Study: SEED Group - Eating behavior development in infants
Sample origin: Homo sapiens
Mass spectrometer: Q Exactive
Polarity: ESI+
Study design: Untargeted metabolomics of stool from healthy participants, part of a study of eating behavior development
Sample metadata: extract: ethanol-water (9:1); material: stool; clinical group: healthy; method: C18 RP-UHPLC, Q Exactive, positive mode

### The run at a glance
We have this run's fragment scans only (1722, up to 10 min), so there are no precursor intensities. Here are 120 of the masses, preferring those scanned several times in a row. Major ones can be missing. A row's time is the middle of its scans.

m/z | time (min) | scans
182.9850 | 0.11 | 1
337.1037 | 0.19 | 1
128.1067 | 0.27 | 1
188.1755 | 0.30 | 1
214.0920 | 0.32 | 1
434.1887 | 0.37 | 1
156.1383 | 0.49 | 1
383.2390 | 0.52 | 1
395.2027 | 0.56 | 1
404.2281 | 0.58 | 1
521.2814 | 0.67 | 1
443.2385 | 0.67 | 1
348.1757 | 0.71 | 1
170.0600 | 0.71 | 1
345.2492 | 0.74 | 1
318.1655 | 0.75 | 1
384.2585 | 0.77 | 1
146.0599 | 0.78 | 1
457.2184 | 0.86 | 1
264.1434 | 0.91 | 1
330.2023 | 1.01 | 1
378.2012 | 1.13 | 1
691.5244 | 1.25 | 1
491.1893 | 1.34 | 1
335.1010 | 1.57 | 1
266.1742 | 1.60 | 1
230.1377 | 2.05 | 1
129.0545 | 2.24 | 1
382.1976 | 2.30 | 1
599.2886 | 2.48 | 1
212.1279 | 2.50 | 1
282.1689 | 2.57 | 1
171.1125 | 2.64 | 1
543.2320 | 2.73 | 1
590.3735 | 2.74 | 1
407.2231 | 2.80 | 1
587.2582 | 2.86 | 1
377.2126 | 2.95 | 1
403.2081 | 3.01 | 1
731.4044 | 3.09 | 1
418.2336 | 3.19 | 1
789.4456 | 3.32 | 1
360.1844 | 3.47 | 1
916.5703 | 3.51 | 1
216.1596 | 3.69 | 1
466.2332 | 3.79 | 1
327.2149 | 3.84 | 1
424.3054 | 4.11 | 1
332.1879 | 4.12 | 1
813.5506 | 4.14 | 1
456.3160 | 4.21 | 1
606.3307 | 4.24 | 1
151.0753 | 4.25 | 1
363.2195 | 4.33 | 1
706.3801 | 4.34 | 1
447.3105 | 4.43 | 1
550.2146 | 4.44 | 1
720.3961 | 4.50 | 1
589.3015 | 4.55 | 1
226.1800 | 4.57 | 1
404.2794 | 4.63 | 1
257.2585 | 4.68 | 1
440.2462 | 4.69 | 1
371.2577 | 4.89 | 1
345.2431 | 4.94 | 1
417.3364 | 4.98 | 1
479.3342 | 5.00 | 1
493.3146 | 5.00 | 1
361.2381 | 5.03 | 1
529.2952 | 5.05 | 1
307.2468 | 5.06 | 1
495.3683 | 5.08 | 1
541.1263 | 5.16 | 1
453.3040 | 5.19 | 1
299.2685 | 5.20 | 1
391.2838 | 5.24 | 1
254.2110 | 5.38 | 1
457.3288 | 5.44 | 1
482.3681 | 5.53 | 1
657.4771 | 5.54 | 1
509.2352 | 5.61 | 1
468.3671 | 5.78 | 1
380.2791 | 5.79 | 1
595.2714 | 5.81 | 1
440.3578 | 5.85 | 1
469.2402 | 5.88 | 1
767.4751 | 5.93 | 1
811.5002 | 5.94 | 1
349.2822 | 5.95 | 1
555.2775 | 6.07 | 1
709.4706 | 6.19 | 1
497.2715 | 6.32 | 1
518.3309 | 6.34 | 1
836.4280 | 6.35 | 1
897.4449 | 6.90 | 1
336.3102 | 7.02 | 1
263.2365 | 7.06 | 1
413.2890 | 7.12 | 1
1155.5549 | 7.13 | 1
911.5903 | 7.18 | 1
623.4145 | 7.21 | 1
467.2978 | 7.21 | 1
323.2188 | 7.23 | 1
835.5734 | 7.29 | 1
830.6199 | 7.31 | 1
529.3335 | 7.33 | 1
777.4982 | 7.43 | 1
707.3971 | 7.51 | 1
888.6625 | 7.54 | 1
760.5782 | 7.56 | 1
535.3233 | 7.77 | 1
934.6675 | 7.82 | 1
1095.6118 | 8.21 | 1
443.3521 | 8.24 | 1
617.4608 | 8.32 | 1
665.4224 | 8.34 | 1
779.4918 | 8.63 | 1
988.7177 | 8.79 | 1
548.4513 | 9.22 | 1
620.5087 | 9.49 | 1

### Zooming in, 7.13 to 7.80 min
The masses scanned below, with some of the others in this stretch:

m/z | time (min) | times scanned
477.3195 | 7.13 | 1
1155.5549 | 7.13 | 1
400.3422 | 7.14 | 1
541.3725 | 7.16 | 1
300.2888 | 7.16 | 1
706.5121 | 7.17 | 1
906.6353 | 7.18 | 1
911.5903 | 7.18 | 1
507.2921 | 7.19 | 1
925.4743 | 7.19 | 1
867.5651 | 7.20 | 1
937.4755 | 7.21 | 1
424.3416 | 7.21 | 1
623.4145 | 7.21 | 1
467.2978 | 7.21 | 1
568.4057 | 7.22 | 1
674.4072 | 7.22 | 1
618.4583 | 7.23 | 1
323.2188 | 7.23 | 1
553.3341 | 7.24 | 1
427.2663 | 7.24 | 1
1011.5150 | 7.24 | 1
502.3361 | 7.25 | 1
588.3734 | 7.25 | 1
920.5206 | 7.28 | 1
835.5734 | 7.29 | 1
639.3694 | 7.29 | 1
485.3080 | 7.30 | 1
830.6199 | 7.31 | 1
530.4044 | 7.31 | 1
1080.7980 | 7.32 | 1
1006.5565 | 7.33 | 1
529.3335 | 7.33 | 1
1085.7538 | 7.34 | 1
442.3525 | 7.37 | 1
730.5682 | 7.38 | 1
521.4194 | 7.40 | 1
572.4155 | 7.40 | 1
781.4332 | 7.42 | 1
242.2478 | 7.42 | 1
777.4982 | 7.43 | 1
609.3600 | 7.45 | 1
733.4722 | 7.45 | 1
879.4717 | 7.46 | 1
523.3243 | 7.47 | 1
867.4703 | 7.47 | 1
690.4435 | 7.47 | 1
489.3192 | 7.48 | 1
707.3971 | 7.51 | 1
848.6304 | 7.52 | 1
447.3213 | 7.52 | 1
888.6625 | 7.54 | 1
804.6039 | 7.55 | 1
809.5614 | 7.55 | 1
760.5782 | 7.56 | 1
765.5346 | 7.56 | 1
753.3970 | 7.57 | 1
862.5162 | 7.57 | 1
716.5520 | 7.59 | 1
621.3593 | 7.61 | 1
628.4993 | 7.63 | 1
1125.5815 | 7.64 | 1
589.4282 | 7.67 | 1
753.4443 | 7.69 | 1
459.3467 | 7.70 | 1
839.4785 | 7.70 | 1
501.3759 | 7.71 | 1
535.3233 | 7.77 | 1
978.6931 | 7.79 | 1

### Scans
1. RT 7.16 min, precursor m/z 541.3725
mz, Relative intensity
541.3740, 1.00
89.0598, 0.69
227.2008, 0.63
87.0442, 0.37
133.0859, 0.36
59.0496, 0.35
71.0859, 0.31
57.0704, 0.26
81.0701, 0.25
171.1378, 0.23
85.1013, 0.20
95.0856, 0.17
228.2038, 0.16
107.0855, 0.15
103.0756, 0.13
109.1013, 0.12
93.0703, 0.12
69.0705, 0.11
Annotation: Best ion formula, uncertain: C28H54NaO8+. This spectrum alone may not be enough to confirm it.
Fragment ions:
541.3740 = C28H54NaO8+ (precursor)
227.2008 = C14H27O2+
171.1378 = C10H19O2+
109.1013 = C8H13+
107.0855 = C8H11+
103.0756 = C5H11O2+
95.0856 = C7H11+
93.0703 = C7H9+
87.0442 = C4H7O2+
85.1013 = C6H13+
81.0701 = C6H9+
71.0859 = C5H11+
69.0705 = C5H9+
59.0496 = C3H7O+
57.0704 = C4H9+
Ranked candidates for C28H54O8 [M+Na]+:
CCCCCCCCCCCCCCCCCC(=O)OCCOCCOCCOCCOCC(=O)O: 39%
something else: 61%

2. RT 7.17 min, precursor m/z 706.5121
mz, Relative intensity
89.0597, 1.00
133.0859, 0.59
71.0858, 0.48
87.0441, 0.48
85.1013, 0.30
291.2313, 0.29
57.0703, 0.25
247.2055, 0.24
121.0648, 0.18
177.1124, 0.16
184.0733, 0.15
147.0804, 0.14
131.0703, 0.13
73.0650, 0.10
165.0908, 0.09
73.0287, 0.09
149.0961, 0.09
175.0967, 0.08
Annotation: Tentatively CCCCCCCCCc1ccc(OCCOCCOCCOCCOCCOCCOCCOCCOCCOCCOCC)cc1 or a related isomer (C37H68O11, [M+NH4]+).
Fragment ions:
291.2313 = C19H31O2+
247.2055 = C17H27O+
175.0967 = C8H15O4+
165.0908 = C10H13O2+
149.0961 = C10H13O+
147.0804 = C10H11O+
131.0703 = C6H11O3+
121.0648 = C8H9O+
87.0441 = C4H7O2+
85.1013 = C6H13+
73.0650 = C4H9O+
73.0287 = C3H5O2+
71.0858 = C5H11+
57.0703 = C4H9+
Ranked candidates for C37H68O11 [M+NH4]+:
CCCCCCCCCc1ccc(OCCOCCOCCOCCOCCOCCOCCOCCOCCOCCOCC)cc1: 23%
CCCCCCCCCCCc1ccc(OCCOCCOCCOCCOCCOCCOCCOCCOCCOCCO)cc1 (in silico): 4%
something else: 73%

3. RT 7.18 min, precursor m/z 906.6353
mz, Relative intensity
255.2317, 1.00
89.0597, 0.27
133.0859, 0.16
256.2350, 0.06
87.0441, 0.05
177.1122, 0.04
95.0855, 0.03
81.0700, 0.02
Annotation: [M+NH4]+ of C44H88O17; probably CCCCCCCCCCCCCC(=O)OCCOCCOCCOCCOCCOCCOCCOCCOCCOCCOCCOCCOCCOCCOCCO or a near isomer. Likely class: Fatty Acyls.
Fragment ions:
255.2317 = C16H31O2+
89.0597 = C4H9O2+
87.0441 = C4H7O2+

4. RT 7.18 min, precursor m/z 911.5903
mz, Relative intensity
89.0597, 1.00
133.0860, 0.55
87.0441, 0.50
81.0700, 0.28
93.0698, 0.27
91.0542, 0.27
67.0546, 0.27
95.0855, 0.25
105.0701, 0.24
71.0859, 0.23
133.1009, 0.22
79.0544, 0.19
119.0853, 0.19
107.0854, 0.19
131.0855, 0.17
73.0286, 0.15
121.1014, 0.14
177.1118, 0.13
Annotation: Appears at about the same time as scan 3, and together they fit one molecule, C44H88O17, as [M+NH4]+ there and [M+Na]+ here. [M+Na]+ of C44H88O17; probably CCCCCCCCCCCCCC(=O)OCCOCCOCCOCCOCCOCCOCCOCCOCCOCCOCCOCCOCCOCCOCCO or a near isomer. Likely class: Fatty Acyls. This ion alone may not settle the call.
Fragment ions:
177.1118 = C8H17O4+
131.0855 = C10H11+
121.1014 = C9H13+
119.0853 = C9H11+
107.0854 = C8H11+
105.0701 = C8H9+
95.0855 = C7H11+
93.0698 = C7H9+
91.0542 = C7H7+
89.0597 = C4H9O2+
87.0441 = C4H7O2+
81.0700 = C6H9+
79.0544 = C6H7+
73.0286 = C3H5O2+
71.0859 = C5H11+
67.0546 = C5H7+

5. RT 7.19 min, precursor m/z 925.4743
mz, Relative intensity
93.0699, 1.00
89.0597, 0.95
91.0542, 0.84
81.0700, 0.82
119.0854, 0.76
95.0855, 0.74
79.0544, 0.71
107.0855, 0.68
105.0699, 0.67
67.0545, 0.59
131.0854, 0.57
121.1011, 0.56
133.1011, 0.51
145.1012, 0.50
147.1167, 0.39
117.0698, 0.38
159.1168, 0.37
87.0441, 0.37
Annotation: Small ions: 159.1168 C12H15+, 147.1167 C11H15+, 145.1012 C11H13+, 131.0854 C10H11+, 121.1011 C9H13+, 119.0854 C9H11+, 117.0698 C9H9+, 107.0855 C8H11+, 105.0699 C8H9+, 95.0855 C7H11+, 93.0699 C7H9+, 91.0542 C7H7+, 89.0597 C4H9O2+, 87.0441 C4H7O2+, 81.0700 C6H9+, 79.0544 C6H7+, 67.0545 C5H7+. Possible markers: 91.0542 (benzyl or tropylium), 89.0597 (polyethylene glycol unit). No formula scored well. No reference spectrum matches.

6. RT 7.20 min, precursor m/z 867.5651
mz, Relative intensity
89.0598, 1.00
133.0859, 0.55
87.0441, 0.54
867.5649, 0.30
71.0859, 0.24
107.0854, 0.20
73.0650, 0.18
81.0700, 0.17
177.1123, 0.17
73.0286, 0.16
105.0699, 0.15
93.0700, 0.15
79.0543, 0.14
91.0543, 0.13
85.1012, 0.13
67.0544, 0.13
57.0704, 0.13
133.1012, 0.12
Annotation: Tentatively CCCCCCCCCCCCCC(=O)OCCOCCOCCOCCOCCOCCOCCOCCOCCOCCOCCOCCOCCOCCO or a related isomer (C42H84O16, [M+Na]+). This ion alone may not settle the call.
Fragment ions:
867.5649 = C42H84NaO16+ (precursor)
177.1123 = C8H17O4+
107.0854 = C8H11+
105.0699 = C8H9+
93.0700 = C7H9+
91.0543 = C7H7+
89.0598 = C4H9O2+
87.0441 = C4H7O2+
85.1012 = C6H13+
81.0700 = C6H9+
79.0543 = C6H7+
73.0650 = C4H9O+
73.0286 = C3H5O2+
71.0859 = C5H11+
67.0544 = C5H7+
57.0704 = C4H9+

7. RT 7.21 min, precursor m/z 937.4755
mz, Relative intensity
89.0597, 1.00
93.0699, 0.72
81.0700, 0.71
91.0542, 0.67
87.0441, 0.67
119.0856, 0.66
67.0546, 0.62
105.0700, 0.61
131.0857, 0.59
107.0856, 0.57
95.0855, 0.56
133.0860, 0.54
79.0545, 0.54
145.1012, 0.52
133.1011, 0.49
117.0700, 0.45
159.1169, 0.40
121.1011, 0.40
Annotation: Small ions: 159.1169 C12H15+, 145.1012 C11H13+, 131.0857 C10H11+, 121.1011 C9H13+, 119.0856 C9H11+, 117.0700 C9H9+, 107.0856 C8H11+, 105.0700 C8H9+, 95.0855 C7H11+, 93.0699 C7H9+, 91.0542 C7H7+, 89.0597 C4H9O2+, 87.0441 C4H7O2+, 81.0700 C6H9+, 79.0545 C6H7+, 67.0546 C5H7+. Possible markers: 91.0542 (benzyl or tropylium), 89.0597 (polyethylene glycol unit). No formula scored well. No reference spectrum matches.

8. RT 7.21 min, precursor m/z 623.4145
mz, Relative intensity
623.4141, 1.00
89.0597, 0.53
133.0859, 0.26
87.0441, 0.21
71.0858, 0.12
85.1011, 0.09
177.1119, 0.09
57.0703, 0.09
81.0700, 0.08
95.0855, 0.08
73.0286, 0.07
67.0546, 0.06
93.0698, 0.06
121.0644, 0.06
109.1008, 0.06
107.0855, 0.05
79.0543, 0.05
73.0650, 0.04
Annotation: Candidate ion formulas, none certain: C35H59O9+ 0.79. Top candidate: [M+H]+ of C35H58O9. Assuming C35H59O9+: fragments: 121.0644 C8H9O+, 109.1008 C8H13+, 107.0855 C8H11+, 95.0855 C7H11+, 93.0698 C7H9+, 87.0441 C4H7O2+, 85.1011 C6H13+, 81.0700 C6H9+, 79.0543 C6H7+, 73.0650 C4H9O+, 73.0286 C3H5O2+, 71.0858 C5H11+, 67.0546 C5H7+, 57.0703 C4H9+. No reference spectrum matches.

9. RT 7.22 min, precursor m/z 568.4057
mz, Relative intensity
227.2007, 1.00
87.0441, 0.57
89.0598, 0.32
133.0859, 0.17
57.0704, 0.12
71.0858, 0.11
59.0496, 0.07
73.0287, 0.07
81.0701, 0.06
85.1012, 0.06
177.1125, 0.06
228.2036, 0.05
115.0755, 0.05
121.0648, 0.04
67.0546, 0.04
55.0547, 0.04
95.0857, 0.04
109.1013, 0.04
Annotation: Tentatively CCCCCCCCCCCC(=O)OCCOCCOCCOCCOCCOCCOCCC(=O)OC or a related isomer (C28H54O10, [M+NH4]+). Likely class: Fatty Acyls.
Fragment ions:
227.2007 = C14H27O2+
177.1125 = C8H17O4+
121.0648 = C8H9O+
115.0755 = C6H11O2+
89.0598 = C4H9O2+
87.0441 = C4H7O2+
85.1012 = C6H13+
81.0701 = C6H9+
73.0287 = C3H5O2+
71.0858 = C5H11+
67.0546 = C5H7+
59.0496 = C3H7O+
57.0704 = C4H9+
55.0547 = C4H7+
Ranked candidates for C28H54O10 [M+NH4]+:
CCCCCCCCCCCC(=O)OCCOCCOCCOCCOCCOCCOCCC(=O)OC: 41%
CCCCCCCCCCCC(=O)OCCOCCOCCOCCOCCOCCOCCOC(C)=O: 26%
something else: 33%

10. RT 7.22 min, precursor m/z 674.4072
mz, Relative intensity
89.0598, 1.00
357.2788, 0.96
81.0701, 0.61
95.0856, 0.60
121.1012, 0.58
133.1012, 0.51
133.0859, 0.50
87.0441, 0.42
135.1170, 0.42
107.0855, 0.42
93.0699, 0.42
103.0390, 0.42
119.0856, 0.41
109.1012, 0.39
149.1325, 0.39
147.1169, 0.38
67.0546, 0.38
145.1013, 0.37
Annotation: Small ions: 149.1325 C11H17+, 147.1169 C11H15+, 145.1013 C11H13+, 135.1170 C10H15+, 121.1012 C9H13+, 119.0856 C9H11+, 109.1012 C8H13+, 107.0855 C8H11+, 103.0390 C4H7O3+, 95.0856 C7H11+, 93.0699 C7H9+, 89.0598 C4H9O2+, 87.0441 C4H7O2+, 81.0701 C6H9+, 67.0546 C5H7+. Possible markers: 89.0598 (polyethylene glycol unit). Candidate ion formulas, none certain: C34H60NO12+ 0.10. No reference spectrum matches. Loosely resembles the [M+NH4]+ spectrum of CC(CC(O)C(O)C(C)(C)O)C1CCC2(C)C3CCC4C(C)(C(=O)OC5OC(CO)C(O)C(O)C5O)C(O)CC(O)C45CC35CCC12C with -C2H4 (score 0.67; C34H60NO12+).

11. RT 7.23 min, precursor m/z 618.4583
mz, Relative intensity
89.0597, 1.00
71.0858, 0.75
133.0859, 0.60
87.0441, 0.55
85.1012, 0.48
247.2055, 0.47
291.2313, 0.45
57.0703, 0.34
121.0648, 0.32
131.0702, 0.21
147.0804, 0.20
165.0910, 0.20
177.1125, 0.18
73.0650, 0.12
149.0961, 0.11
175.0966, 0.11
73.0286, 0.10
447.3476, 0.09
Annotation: Best ion formula, uncertain: C33H64NO9+.
Fragment ions:
291.2313 = C19H31O2+
247.2055 = C17H27O+
175.0966 = C8H15O4+
165.0910 = C10H13O2+
149.0961 = C10H13O+
147.0804 = C10H11O+
131.0702 = C6H11O3+
121.0648 = C8H9O+
87.0441 = C4H7O2+
85.1012 = C6H13+
73.0650 = C4H9O+
73.0286 = C3H5O2+
71.0858 = C5H11+
57.0703 = C4H9+

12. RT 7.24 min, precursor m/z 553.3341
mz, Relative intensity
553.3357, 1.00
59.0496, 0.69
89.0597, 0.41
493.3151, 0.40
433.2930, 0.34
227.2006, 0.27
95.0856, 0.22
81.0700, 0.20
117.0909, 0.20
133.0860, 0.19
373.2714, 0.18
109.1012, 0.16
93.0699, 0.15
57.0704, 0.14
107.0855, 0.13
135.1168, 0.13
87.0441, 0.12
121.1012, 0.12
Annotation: Ion C28H50NaO9+, likely [M+Na]+ of C28H50O9; structure open.
Fragment ions:
553.3357 = C28H50NaO9+ (precursor)
373.2714 = C22H38NaO3+
227.2006 = C14H27O2+
135.1168 = C10H15+
121.1012 = C9H13+
117.0909 = C6H13O2+
109.1012 = C8H13+
107.0855 = C8H11+
95.0856 = C7H11+
93.0699 = C7H9+
89.0597 = C4H9O2+
87.0441 = C4H7O2+
81.0700 = C6H9+
59.0496 = C3H7O+
57.0704 = C4H9+

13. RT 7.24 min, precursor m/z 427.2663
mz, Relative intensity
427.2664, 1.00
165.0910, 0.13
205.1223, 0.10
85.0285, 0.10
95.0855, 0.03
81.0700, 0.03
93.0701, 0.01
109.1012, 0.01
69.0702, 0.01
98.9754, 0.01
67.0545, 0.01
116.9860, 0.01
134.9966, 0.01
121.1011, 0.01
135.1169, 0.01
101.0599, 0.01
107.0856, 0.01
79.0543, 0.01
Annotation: Small ions: 135.1169 C10H15+, 121.1011 C9H13+, 109.1012 C8H13+, 107.0856 C8H11+, 101.0599 C5H9O2+, 95.0855 C7H11+, 93.0701 C7H9+, 85.0285 C4H5O2+, 81.0700 C6H9+, 79.0543 C6H7+, 69.0702 C5H9+, 67.0545 C5H7+. Candidate ion formulas, none certain: C21H40NaO7+ 0.15. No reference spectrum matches.

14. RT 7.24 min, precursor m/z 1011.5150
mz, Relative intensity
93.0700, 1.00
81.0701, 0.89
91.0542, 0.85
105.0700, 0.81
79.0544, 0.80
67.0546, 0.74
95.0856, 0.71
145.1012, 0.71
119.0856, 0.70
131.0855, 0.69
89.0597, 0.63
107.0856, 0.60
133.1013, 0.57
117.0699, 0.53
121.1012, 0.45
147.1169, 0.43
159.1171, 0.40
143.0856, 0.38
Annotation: Best ion formula, uncertain: C49H80NaO20+. This ion alone may not settle the call.
Fragment ions:
159.1171 = C12H15+
147.1169 = C11H15+
145.1012 = C11H13+
143.0856 = C11H11+
131.0855 = C10H11+
121.1012 = C9H13+
119.0856 = C9H11+
117.0699 = C9H9+
107.0856 = C8H11+
105.0700 = C8H9+
95.0856 = C7H11+
93.0700 = C7H9+
91.0542 = C7H7+
89.0597 = C4H9O2+
81.0701 = C6H9+
79.0544 = C6H7+
67.0546 = C5H7+

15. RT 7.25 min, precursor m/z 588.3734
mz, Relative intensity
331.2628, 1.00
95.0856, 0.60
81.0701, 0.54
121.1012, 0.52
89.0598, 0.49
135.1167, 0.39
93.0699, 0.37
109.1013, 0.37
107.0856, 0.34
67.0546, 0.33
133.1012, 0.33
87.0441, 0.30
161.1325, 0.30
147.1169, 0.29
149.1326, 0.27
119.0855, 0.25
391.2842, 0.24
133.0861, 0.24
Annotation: Candidate ion formulas, none certain: C30H54NO10+ 0.76. Assuming C30H54NO10+: fragment formulas: 391.2842 C24H39O4+, 331.2628 C22H35O2+, 161.1325 C12H17+, 149.1326 C11H17+, 147.1169 C11H15+, 135.1167 C10H15+, 121.1012 C9H13+, 119.0855 C9H11+, 109.1013 C8H13+, 107.0856 C8H11+, 95.0856 C7H11+, 93.0699 C7H9+, 89.0598 C4H9O2+, 87.0441 C4H7O2+, 81.0701 C6H9+, 67.0546 C5H7+. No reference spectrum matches.

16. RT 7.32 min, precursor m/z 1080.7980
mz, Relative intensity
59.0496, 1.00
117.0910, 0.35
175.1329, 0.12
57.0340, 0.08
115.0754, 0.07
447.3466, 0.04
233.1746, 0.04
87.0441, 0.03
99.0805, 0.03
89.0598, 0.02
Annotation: Tentatively CC(O)COC(C)COC(C)COC(C)COC(C)COC(C)COC(C)COC(C)COC(C)COC(C)COC(C)COC(C)COC(C)COC(C)COC(C)COC(C)COC(C)COC(C)CO (C54H110O19, [M+NH4]+). Likely class: Organooxygen compounds.
Fragment ions:
175.1329 = C9H19O3+
117.0910 = C6H13O2+
115.0754 = C6H11O2+
59.0496 = C3H7O+
57.0340 = C3H5O+
Ranked candidates for C54H110O19 [M+NH4]+:
CC(O)COC(C)COC(C)COC(C)COC(C)COC(C)COC(C)COC(C)COC(C)COC(C)COC(C)COC(C)COC(C)COC(C)COC(C)COC(C)COC(C)COC(C)CO: 56%
something else: 44%

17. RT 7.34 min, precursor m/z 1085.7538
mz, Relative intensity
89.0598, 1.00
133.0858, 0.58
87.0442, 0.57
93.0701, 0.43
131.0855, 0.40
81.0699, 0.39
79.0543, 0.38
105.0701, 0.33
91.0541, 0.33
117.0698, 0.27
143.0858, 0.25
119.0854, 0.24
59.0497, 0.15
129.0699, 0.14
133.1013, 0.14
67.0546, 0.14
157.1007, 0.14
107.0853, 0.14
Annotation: Elutes with scan 16, and the two masses fit one molecule, C54H110O19, as [M+NH4]+ there and [M+Na]+ here. Tentatively CC(O)COC(C)COC(C)COC(C)COC(C)COC(C)COC(C)COC(C)COC(C)COC(C)COC(C)COC(C)COC(C)COC(C)COC(C)COC(C)COC(C)COC(C)CO (C54H110O19, [M+Na]+). Likely class: Organooxygen compounds. This ion alone may not settle the call.
Fragment ions:
157.1007 = C12H13+
143.0858 = C11H11+
131.0855 = C10H11+
129.0699 = C10H9+
119.0854 = C9H11+
117.0698 = C9H9+
107.0853 = C8H11+
105.0701 = C8H9+
93.0701 = C7H9+
91.0541 = C7H7+
89.0598 = C4H9O2+
87.0442 = C4H7O2+
81.0699 = C6H9+
79.0543 = C6H7+
67.0546 = C5H7+
59.0497 = C3H7O+

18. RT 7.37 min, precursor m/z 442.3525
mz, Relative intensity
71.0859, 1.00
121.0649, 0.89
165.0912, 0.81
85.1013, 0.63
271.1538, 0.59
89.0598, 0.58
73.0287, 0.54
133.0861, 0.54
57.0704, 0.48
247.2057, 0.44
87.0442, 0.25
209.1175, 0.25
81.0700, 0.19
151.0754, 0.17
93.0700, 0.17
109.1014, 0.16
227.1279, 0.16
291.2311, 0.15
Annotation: Ion C25H48NO5+, likely [M+NH4]+ of C25H44O5; structure open.
Fragment ions:
271.1538 = C14H23O5+
227.1279 = C12H19O4+
209.1175 = C12H17O3+
165.0912 = C10H13O2+
151.0754 = C9H11O2+
121.0649 = C8H9O+
109.1014 = C8H13+
93.0700 = C7H9+
87.0442 = C4H7O2+
85.1013 = C6H13+
81.0700 = C6H9+
73.0287 = C3H5O2+
71.0859 = C5H11+
57.0704 = C4H9+

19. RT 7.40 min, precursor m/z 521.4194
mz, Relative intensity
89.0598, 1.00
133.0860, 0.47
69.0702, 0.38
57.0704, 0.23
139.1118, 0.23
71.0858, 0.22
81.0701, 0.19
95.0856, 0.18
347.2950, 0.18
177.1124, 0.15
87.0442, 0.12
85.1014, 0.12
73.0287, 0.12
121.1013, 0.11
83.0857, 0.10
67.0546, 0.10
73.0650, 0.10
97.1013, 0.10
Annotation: Composition C32H57O5+; not identified further. This scan alone may not settle the call.
Fragment ions:
347.2950 = C23H39O2+
139.1118 = C9H15O+
121.1013 = C9H13+
97.1013 = C7H13+
95.0856 = C7H11+
87.0442 = C4H7O2+
85.1014 = C6H13+
83.0857 = C6H11+
81.0701 = C6H9+
73.0650 = C4H9O+
73.0287 = C3H5O2+
71.0858 = C5H11+
69.0702 = C5H9+
67.0546 = C5H7+
57.0704 = C4H9+

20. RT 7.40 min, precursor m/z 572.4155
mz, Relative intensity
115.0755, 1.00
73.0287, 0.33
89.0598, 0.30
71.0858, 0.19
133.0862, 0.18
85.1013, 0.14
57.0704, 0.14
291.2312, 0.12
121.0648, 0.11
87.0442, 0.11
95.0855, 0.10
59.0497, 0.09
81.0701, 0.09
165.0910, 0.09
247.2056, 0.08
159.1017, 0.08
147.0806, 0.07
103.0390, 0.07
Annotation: Ion C31H58NO8+, likely [M+NH4]+ of C31H54O8; structure open.
Fragment ions:
291.2312 = C19H31O2+
247.2056 = C17H27O+
165.0910 = C10H13O2+
159.1017 = C8H15O3+
147.0806 = C10H11O+
121.0648 = C8H9O+
115.0755 = C6H11O2+
103.0390 = C4H7O3+
95.0855 = C7H11+
87.0442 = C4H7O2+
85.1013 = C6H13+
81.0701 = C6H9+
73.0287 = C3H5O2+
71.0858 = C5H11+
59.0497 = C3H7O+
57.0704 = C4H9+
Ranked candidates for C31H54O8 [M+NH4]+:
CCCCCCCCCc1ccc(OCCOCCOCCOCCOCCOCCOC(=O)CCC)cc1: 20%
C=COCCOCCOCCOCCOCCOCCOCCOc1ccc(CCCCCCCCC)cc1: 7%
something else: 73%

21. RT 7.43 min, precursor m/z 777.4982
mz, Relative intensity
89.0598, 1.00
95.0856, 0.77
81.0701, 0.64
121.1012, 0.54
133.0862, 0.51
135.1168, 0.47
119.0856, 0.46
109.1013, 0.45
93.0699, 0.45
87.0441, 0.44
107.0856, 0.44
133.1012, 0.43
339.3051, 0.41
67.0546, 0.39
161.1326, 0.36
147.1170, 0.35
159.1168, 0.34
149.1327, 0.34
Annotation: Ion C38H74NaO14+, likely [M+Na]+ of C38H74O14; structure open. This ion alone may not settle the call.
Fragment ions:
339.3051 = C25H39+
161.1326 = C12H17+
159.1168 = C12H15+
149.1327 = C11H17+
147.1170 = C11H15+
135.1168 = C10H15+
121.1012 = C9H13+
119.0856 = C9H11+
109.1013 = C8H13+
107.0856 = C8H11+
95.0856 = C7H11+
93.0699 = C7H9+
89.0598 = C4H9O2+
87.0441 = C4H7O2+
81.0701 = C6H9+
67.0546 = C5H7+

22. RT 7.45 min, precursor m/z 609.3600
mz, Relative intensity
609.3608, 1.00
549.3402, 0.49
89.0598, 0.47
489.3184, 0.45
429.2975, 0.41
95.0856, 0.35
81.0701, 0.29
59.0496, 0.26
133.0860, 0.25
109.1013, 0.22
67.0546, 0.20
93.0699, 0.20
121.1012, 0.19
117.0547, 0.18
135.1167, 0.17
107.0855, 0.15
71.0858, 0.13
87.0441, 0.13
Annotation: Losses from the precursor: C2H4O2 to 549.3402, C6H12O6 to 429.2975. Small ions: 135.1167 C10H15+, 121.1012 C9H13+, 117.0547 C5H9O3+, 109.1013 C8H13+, 107.0855 C8H11+, 95.0856 C7H11+, 93.0699 C7H9+, 89.0598 C4H9O2+, 87.0441 C4H7O2+, 81.0701 C6H9+, 71.0858 C5H11+, 67.0546 C5H7+, 59.0496 C3H7O+. Possible markers: 89.0598 (polyethylene glycol unit). Candidate ion formulas, none certain: C31H54NaO10+ 0.26. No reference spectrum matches.

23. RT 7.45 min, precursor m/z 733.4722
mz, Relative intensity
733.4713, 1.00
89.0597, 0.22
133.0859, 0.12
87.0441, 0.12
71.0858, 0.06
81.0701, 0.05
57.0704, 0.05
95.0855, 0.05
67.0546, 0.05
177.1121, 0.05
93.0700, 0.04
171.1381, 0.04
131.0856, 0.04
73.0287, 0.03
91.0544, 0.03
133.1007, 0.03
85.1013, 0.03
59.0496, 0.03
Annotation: Ion C36H70NaO13+, likely [M+Na]+ of C36H70O13; structure open. This ion alone may not settle the call.
Fragment ions:
733.4713 = C36H70NaO13+ (precursor)
177.1121 = C8H17O4+
171.1381 = C10H19O2+
131.0856 = C10H11+
95.0855 = C7H11+
93.0700 = C7H9+
91.0544 = C7H7+
89.0597 = C4H9O2+
87.0441 = C4H7O2+
85.1013 = C6H13+
81.0701 = C6H9+
73.0287 = C3H5O2+
71.0858 = C5H11+
67.0546 = C5H7+
59.0496 = C3H7O+
57.0704 = C4H9+

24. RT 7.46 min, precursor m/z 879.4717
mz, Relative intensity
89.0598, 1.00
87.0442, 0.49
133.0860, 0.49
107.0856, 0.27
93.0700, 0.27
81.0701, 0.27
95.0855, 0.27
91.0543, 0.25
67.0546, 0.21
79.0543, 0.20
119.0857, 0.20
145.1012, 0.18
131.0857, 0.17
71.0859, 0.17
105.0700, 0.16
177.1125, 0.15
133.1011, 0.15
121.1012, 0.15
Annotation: Best ion formula, uncertain: C44H72NaO16+. This ion alone may not settle the call.
Fragment ions:
177.1125 = C8H17O4+
145.1012 = C11H13+
131.0857 = C10H11+
121.1012 = C9H13+
119.0857 = C9H11+
107.0856 = C8H11+
105.0700 = C8H9+
95.0855 = C7H11+
93.0700 = C7H9+
91.0543 = C7H7+
89.0598 = C4H9O2+
87.0442 = C4H7O2+
81.0701 = C6H9+
79.0543 = C6H7+
71.0859 = C5H11+
67.0546 = C5H7+

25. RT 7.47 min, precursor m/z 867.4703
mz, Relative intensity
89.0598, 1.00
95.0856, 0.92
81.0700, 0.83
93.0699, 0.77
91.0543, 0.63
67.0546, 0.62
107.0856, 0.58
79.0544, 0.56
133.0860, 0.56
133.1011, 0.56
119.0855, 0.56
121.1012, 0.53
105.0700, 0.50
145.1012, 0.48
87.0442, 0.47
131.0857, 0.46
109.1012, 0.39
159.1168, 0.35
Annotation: Ion C43H72NaO16+, likely [M+Na]+ of C43H72O16; structure open. This ion alone may not settle the call.
Fragment ions:
159.1168 = C12H15+
145.1012 = C11H13+
131.0857 = C10H11+
121.1012 = C9H13+
119.0855 = C9H11+
109.1012 = C8H13+
107.0856 = C8H11+
105.0700 = C8H9+
95.0856 = C7H11+
93.0699 = C7H9+
91.0543 = C7H7+
89.0598 = C4H9O2+
87.0442 = C4H7O2+
81.0700 = C6H9+
79.0544 = C6H7+
67.0546 = C5H7+

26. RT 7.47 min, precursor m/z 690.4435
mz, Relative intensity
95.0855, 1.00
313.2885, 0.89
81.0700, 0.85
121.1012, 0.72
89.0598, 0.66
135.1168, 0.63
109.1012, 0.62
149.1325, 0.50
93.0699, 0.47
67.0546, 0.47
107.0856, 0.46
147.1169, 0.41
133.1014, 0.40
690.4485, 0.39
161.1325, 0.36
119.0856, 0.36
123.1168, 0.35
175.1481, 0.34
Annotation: Small ions: 161.1325 C12H17+, 149.1325 C11H17+, 147.1169 C11H15+, 135.1168 C10H15+, 123.1168 C9H15+, 121.1012 C9H13+, 119.0856 C9H11+, 109.1012 C8H13+, 107.0856 C8H11+, 95.0855 C7H11+, 93.0699 C7H9+, 89.0598 C4H9O2+, 81.0700 C6H9+, 67.0546 C5H7+. Possible markers: 89.0598 (polyethylene glycol unit). Candidate ion formulas, none certain: C35H64NO12+ 0.16. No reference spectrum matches.

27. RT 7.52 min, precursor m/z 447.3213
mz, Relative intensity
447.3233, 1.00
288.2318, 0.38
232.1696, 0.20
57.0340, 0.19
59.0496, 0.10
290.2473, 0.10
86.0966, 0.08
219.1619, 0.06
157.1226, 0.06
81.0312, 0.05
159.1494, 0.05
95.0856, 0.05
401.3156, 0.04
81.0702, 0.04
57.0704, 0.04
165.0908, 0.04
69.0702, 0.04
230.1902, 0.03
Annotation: Best ion formula, uncertain: C26H43N2O4+.
Fragment ions:
447.3233 = C26H43N2O4+ (precursor)
401.3156 = C25H41N2O2+ (CH2O2 lost)
290.2473 = C19H32NO+
288.2318 = C19H30NO+
232.1696 = C15H22NO+
230.1902 = C16H24N+
219.1619 = C14H21NO+•
165.0908 = C10H13O2+
159.1494 = C8H19N2O+
157.1226 = C9H17O2+
95.0856 = C7H11+
86.0966 = C5H12N+
81.0702 = C6H9+
69.0702 = C5H9+
59.0496 = C3H7O+
57.0704 = C4H9+
57.0340 = C3H5O+

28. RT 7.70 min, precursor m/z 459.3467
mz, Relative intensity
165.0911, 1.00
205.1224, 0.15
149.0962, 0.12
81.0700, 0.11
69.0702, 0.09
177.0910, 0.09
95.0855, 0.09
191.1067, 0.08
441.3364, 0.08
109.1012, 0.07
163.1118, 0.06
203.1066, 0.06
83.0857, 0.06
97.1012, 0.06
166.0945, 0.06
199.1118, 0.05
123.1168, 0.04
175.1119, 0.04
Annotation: Composition C29H47O4+; not identified further. Likely class: Prenol lipids.
Fragment ions:
441.3364 = C29H45O3+ (H2O lost)
205.1224 = C13H17O2+
203.1066 = C13H15O2+
199.1118 = C14H15O+
191.1067 = C12H15O2+
177.0910 = C11H13O2+
175.1119 = C12H15O+
165.0911 = C10H13O2+
163.1118 = C11H15O+
149.0962 = C10H13O+
123.1168 = C9H15+
109.1012 = C8H13+
97.1012 = C7H13+
95.0855 = C7H11+
83.0857 = C6H11+
81.0700 = C6H9+
69.0702 = C5H9+

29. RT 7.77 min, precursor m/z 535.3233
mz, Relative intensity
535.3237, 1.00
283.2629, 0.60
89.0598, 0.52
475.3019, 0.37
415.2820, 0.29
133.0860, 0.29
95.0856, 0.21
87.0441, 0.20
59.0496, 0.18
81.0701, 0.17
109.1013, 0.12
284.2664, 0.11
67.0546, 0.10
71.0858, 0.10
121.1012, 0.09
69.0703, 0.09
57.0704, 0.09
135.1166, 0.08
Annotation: Ion C28H48NaO8+, likely [M+Na]+ of C28H48O8; structure open.
Fragment ions:
535.3237 = C28H48NaO8+ (precursor)
475.3019 = C26H44NaO6+ (C2H4O2 lost)
415.2820 = C24H40NaO4+
283.2629 = C18H35O2+
135.1166 = C10H15+
121.1012 = C9H13+
109.1013 = C8H13+
95.0856 = C7H11+
87.0441 = C4H7O2+
81.0701 = C6H9+
71.0858 = C5H11+
69.0703 = C5H9+
67.0546 = C5H7+
59.0496 = C3H7O+
57.0704 = C4H9+

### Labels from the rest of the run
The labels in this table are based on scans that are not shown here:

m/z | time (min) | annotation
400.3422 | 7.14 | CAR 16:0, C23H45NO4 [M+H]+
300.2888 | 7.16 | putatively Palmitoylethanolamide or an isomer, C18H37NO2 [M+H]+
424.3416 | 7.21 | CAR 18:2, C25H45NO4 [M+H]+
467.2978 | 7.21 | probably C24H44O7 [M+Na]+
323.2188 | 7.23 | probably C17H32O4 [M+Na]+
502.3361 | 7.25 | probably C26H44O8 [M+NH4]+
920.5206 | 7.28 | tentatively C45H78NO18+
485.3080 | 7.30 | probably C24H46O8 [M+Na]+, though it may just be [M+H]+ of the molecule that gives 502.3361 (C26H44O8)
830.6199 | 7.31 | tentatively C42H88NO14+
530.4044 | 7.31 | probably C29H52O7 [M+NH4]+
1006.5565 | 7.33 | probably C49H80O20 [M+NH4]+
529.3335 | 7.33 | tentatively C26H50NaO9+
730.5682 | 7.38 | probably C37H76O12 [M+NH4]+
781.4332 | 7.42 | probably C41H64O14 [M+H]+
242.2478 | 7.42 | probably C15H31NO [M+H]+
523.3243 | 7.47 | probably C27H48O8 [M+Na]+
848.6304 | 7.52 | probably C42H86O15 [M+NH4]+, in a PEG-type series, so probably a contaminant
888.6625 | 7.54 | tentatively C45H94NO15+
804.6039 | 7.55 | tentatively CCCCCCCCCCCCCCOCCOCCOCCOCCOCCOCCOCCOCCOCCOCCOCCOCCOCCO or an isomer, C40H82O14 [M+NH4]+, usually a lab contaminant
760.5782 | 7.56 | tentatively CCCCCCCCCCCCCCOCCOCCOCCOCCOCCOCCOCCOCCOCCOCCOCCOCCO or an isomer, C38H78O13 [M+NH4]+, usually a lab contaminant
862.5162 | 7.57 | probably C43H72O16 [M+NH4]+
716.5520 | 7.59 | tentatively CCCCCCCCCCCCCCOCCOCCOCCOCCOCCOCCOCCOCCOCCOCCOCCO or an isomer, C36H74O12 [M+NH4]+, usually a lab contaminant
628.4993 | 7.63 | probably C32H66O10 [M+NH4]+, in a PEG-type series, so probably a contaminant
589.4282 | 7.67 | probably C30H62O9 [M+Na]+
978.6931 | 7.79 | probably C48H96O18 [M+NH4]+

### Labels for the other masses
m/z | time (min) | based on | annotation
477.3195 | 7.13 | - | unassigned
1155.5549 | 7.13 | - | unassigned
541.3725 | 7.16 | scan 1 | tentatively C28H54NaO8+
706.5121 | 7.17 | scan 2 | tentatively CCCCCCCCCc1ccc(OCCOCCOCCOCCOCCOCCOCCOCCOCCOCCOCC)cc1 or an isomer, C37H68O11 [M+NH4]+, usually a lab contaminant
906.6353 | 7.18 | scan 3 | likely CCCCCCCCCCCCCC(=O)OCCOCCOCCOCCOCCOCCOCCOCCOCCOCCOCCOCCOCCOCCOCCO or an isomer, C44H88O17 [M+NH4]+, usually a lab contaminant
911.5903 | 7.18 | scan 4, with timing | probably [M+Na]+ of the molecule that gives 906.6353 (C44H88O17), usually a lab contaminant
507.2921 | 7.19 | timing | probably [M+Na]+ of the molecule that gives 502.3361 (C26H44O8)
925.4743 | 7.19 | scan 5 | unassigned
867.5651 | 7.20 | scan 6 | tentatively CCCCCCCCCCCCCC(=O)OCCOCCOCCOCCOCCOCCOCCOCCOCCOCCOCCOCCOCCOCCO or an isomer, C42H84O16 [M+Na]+, usually a lab contaminant
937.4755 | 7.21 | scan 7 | unassigned
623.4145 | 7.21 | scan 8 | unassigned
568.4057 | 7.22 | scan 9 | tentatively CCCCCCCCCCCC(=O)OCCOCCOCCOCCOCCOCCOCCC(=O)OC or an isomer, C28H54O10 [M+NH4]+, usually a lab contaminant
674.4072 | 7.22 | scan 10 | unassigned
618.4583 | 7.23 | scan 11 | tentatively C33H64NO9+
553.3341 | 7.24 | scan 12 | probably C28H50O9 [M+Na]+
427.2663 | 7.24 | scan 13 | unassigned
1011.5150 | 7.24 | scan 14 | tentatively C49H80NaO20+
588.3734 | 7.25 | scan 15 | unassigned
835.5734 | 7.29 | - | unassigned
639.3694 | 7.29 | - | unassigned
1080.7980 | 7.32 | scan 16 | tentatively CC(O)COC(C)COC(C)COC(C)COC(C)COC(C)COC(C)COC(C)COC(C)COC(C)COC(C)COC(C)COC(C)COC(C)COC(C)COC(C)COC(C)COC(C)CO, C54H110O19 [M+NH4]+, usually a lab contaminant
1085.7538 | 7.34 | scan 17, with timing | probably [M+Na]+ of the molecule that gives 1080.7980 (C54H110O19), usually a lab contaminant
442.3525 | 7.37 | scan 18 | probably C25H44O5 [M+NH4]+
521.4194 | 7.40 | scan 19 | probably C32H57O5+
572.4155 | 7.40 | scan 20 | probably C31H54O8 [M+NH4]+
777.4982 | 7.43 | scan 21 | probably C38H74O14 [M+Na]+
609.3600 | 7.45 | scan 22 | unassigned
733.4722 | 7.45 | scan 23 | probably C36H70O13 [M+Na]+
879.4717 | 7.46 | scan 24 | tentatively C44H72NaO16+
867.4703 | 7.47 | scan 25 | probably C43H72O16 [M+Na]+
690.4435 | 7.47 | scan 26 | unassigned
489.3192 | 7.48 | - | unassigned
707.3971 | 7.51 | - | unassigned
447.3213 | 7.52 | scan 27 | tentatively C26H43N2O4+
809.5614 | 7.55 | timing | probably [M+Na]+ of the molecule that gives 804.6039 (C40H82O14), usually a lab contaminant
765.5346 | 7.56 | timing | probably [M+Na]+ of the molecule that gives 760.5782 (C38H78O13), usually a lab contaminant
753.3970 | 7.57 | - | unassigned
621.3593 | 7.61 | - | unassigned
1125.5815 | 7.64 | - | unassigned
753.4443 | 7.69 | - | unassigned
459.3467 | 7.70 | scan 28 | C29H47O4+
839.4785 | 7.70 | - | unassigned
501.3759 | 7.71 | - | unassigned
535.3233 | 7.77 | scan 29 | probably C28H48O8 [M+Na]+

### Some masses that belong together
- At 7.18 min, 2 masses probably come from one molecule, likely CCCCCCCCCCCCCC(=O)OCCOCCOCCOCCOCCOCCOCCOCCOCCOCCOCCOCCOCCOCCOCCO or an isomer (C44H88O17), usually a lab contaminant: 906.6353 [M+NH4]+ and 911.5903 [M+Na]+.
- At 7.25 min, 2 masses probably come from one molecule, C26H44O8: 502.3361 [M+NH4]+ and 507.2921 [M+Na]+.
- At 7.32 min, 2 masses probably come from one molecule, tentatively CC(O)COC(C)COC(C)COC(C)COC(C)COC(C)COC(C)COC(C)COC(C)COC(C)COC(C)COC(C)COC(C)COC(C)COC(C)COC(C)COC(C)COC(C)CO (C54H110O19), usually a lab contaminant: 1080.7980 [M+NH4]+ and 1085.7538 [M+Na]+.
- At 7.55 min, 2 masses probably come from one molecule, tentatively CCCCCCCCCCCCCCOCCOCCOCCOCCOCCOCCOCCOCCOCCOCCOCCOCCOCCO or an isomer (C40H82O14), usually a lab contaminant: 804.6039 [M+NH4]+ and 809.5614 [M+Na]+.
- At 7.56 min, 2 masses probably come from one molecule, tentatively CCCCCCCCCCCCCCOCCOCCOCCOCCOCCOCCOCCOCCOCCOCCOCCOCCO or an isomer (C38H78O13), usually a lab contaminant: 760.5782 [M+NH4]+ and 765.5346 [M+Na]+.